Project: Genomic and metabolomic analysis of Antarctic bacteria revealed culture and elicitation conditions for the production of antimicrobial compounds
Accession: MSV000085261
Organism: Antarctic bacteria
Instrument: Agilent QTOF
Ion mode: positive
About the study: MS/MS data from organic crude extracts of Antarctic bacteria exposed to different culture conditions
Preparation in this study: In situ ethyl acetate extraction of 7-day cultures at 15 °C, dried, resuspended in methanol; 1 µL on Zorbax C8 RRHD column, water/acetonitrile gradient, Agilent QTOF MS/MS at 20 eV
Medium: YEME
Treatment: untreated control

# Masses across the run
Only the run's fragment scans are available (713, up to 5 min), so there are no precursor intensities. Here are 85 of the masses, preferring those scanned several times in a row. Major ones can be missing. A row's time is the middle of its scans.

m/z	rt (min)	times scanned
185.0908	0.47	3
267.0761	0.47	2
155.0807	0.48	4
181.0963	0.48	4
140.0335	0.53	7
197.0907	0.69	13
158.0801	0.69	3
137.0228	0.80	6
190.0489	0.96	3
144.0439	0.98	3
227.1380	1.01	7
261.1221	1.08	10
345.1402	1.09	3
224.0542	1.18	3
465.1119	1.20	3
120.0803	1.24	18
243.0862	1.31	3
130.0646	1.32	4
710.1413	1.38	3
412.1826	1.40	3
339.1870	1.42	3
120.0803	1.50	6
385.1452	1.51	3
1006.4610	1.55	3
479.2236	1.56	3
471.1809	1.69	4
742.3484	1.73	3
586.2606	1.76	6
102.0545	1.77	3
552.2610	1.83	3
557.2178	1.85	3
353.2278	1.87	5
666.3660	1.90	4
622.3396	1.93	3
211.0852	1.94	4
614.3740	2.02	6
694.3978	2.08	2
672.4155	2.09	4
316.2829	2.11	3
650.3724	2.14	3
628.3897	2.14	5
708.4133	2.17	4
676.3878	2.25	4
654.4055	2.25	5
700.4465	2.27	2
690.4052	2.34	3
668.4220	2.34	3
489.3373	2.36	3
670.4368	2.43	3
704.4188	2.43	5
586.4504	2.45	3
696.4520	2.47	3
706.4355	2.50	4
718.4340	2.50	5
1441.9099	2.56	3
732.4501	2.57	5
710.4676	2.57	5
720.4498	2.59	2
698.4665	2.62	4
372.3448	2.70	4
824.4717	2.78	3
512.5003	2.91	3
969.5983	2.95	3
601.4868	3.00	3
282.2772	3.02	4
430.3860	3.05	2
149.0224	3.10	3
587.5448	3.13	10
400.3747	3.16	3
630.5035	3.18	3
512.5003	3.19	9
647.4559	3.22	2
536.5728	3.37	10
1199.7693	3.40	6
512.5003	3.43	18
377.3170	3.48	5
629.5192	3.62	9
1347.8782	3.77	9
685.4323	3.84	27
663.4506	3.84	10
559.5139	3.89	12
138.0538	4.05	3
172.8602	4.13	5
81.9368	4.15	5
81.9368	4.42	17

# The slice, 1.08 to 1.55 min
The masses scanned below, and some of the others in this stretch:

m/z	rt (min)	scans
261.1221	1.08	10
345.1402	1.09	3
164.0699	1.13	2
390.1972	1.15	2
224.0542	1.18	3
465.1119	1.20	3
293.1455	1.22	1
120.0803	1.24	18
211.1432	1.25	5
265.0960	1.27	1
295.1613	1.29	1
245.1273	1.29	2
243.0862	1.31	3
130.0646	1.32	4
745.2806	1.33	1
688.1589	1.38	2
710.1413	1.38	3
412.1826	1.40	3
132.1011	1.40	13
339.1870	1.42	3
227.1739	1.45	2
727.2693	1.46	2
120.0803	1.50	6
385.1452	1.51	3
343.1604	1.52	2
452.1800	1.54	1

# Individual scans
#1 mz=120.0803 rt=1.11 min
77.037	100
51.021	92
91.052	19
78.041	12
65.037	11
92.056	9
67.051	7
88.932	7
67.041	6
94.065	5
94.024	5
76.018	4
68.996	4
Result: The ion is C8H10N+. Likely class: Benzene and substituted derivatives.
Assigned peaks: 94.065 = C6H8N+ loss of C2H2; 77.037 = C6H5+ loss of C2H5N; 51.021 = C4H3+ loss of C4H7N

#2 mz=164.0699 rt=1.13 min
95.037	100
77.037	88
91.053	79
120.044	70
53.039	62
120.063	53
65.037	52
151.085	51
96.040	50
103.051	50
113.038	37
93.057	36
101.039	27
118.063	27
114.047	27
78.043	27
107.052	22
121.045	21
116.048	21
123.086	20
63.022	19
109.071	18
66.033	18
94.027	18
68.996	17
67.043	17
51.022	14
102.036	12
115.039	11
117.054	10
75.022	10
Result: Ion formula probably C9H10NO2+.
Assigned peaks: 120.044 = C7H6NO+ loss of C2H4O; 116.048 = C8H6N+ loss of CH4O2; 101.039 = C8H5+ loss of CH5NO2; 94.027 = C5H4NO+ loss of C4H6O; 91.053 = C7H7+ loss of C2H3NO2; 77.037 = C6H5+ loss of C3H5NO2; 68.996 = C3HO2+ loss of C6H9N; 66.033 = C4H4N+ loss of C5H6O2; 63.022 = C5H3+; 53.039 = C4H5+; 51.022 = C4H3+

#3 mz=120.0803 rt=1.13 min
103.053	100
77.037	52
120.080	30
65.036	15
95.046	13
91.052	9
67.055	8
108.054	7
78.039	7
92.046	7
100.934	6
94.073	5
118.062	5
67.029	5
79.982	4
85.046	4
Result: The ion is C8H10N+. A better scan would help confirm this.
Assigned peaks: 120.080 = C8H10N+ (precursor); 103.053 = C8H7+ loss of NH3; 77.037 = C6H5+ loss of C2H5N; 67.055 = C5H7+ loss of C3H3N

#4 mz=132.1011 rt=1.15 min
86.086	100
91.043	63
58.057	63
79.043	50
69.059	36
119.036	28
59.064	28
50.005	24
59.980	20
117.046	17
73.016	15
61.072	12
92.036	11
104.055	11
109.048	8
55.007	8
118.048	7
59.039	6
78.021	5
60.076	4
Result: Ion formula probably C6H14NO2+.

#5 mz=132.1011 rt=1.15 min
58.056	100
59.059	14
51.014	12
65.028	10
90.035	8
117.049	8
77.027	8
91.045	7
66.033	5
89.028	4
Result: Ion formula probably C6H14NO2+. A better scan would help confirm this. Some main peaks are unassigned, so the spectrum may be mixed.

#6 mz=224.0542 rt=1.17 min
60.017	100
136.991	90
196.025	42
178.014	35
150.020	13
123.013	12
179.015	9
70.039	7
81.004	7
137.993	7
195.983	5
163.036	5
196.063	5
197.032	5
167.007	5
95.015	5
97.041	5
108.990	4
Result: The ion is C10H10NO5+. A better scan would help confirm this.

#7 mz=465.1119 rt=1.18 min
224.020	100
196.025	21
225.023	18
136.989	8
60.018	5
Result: Ion formula probably C20H21N2O11+. A better scan would help confirm this.
Chance of each structure for C20H20N2O11 [M+H]+: 24% 2,3-dihydroxy-N-benzoylserine dimer, O=C(NC(COC(=O)C(CO)NC(=O)c1cccc(O)c1O)C(=O)O)c1cccc(O)c1O; 6% NC(CO)C(=O)OCC(C(=O)O)N(C(=O)c1cccc(O)c1O)C(=O)c1cccc(O)c1O; 5% O=C(NC(CO)C(=O)N(C(=O)c1cccc(O)c1O)C(CO)C(=O)O)c1cccc(O)c1O; 65% not listed

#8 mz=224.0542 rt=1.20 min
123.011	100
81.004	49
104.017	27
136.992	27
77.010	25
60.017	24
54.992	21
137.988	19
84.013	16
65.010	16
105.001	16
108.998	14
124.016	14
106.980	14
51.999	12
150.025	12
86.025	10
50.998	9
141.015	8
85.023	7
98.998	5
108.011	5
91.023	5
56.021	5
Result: The ion is C10H10NO5+. A better scan would help confirm this. Some main peaks are unassigned, so the spectrum may be mixed.

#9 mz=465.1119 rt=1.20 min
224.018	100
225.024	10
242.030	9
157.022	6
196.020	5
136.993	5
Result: Ion formula probably C20H21N2O11+. A better scan would help confirm this.
Assigned peaks: 242.030 = C9H8NO7+; 224.018 = C9H6NO6+
Chance of each structure for C20H20N2O11 [M+H]+: 24% 2,3-dihydroxy-N-benzoylserine dimer, O=C(NC(COC(=O)C(CO)NC(=O)c1cccc(O)c1O)C(=O)O)c1cccc(O)c1O; 6% NC(CO)C(=O)OCC(C(=O)O)N(C(=O)c1cccc(O)c1O)C(=O)c1cccc(O)c1O; 5% O=C(NC(CO)C(=O)N(C(=O)c1cccc(O)c1O)C(CO)C(=O)O)c1cccc(O)c1O; 65% not listed

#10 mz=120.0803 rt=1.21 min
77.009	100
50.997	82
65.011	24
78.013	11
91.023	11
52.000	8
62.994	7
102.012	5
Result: Ion formula probably C8H10N+. A better scan would help confirm this. Some main peaks are unassigned, so the spectrum may be mixed.

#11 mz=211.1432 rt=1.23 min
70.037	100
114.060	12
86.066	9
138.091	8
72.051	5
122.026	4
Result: Ion formula probably C11H19N2O2+. Some main peaks are unassigned, so the spectrum may be mixed.

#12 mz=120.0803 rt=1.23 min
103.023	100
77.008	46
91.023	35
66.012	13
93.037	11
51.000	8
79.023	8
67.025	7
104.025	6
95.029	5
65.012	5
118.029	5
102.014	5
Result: Ion formula probably C8H10N+. Some main peaks are unassigned, so the spectrum may be mixed.

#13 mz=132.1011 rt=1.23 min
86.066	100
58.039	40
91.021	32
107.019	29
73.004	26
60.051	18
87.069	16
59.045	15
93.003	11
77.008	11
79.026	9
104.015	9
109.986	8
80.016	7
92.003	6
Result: Ion formula probably C6H14NO2+.

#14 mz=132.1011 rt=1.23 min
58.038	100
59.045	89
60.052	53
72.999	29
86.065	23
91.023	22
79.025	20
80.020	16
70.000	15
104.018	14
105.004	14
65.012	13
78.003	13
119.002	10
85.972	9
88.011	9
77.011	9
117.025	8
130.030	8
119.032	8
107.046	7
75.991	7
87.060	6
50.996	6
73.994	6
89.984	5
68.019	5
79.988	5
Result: The ion is C6H14NO2+. Some main peaks are unassigned, so the spectrum may be mixed.

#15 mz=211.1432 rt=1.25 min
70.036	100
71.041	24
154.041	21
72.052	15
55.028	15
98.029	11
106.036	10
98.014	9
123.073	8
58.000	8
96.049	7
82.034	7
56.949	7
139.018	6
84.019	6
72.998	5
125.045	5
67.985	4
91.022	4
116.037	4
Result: The ion is C11H19N2O2+. A better scan would help confirm this. Some main peaks are unassigned, so the spectrum may be mixed.

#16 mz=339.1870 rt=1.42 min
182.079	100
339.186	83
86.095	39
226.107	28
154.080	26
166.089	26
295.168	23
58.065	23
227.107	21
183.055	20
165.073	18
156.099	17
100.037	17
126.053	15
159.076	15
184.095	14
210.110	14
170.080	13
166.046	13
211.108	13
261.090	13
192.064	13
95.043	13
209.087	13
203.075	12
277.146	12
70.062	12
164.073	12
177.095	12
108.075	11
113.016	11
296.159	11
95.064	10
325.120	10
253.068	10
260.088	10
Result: Low-mass fragments fit 86.095 C5H12N+, 58.065 C3H8N+. Commonly read as 86.095 (leucine or isoleucine immonium), though other structures fit.

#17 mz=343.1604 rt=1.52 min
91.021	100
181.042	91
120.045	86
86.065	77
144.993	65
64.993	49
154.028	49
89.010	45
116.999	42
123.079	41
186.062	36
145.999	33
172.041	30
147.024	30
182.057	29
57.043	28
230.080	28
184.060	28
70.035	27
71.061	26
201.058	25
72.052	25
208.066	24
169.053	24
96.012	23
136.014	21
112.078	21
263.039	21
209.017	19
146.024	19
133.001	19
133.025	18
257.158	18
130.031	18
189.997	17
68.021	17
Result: Losses from the precursor: C3H2O3 to 257.158. Low-mass fragments fit 71.061 C3H7N2+, 57.043 C2H5N2+.

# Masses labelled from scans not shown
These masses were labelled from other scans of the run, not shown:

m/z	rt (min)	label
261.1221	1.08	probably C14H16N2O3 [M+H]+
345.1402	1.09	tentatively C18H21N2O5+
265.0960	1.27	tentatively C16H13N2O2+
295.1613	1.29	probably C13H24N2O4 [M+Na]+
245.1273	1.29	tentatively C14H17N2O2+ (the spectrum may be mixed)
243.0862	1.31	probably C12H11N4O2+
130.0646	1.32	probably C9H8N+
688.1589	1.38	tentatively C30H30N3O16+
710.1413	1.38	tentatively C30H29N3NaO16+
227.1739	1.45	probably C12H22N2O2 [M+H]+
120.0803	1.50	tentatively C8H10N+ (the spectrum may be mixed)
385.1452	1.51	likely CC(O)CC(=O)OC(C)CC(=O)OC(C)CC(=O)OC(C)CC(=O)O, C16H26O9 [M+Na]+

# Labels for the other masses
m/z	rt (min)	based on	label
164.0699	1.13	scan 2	tentatively C9H10NO2+
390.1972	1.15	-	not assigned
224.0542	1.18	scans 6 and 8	probably C10H10NO5+
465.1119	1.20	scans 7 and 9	tentatively C20H21N2O11+
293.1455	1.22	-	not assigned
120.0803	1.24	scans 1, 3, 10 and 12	C8H10N+
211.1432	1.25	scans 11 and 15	tentatively C11H19N2O2+ (the spectrum may be mixed)
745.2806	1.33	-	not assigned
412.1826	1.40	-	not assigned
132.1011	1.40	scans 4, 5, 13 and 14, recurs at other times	tentatively C6H14NO2+ (perhaps background, or a peak's tail)
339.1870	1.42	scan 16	not assigned
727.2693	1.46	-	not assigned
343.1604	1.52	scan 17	not assigned
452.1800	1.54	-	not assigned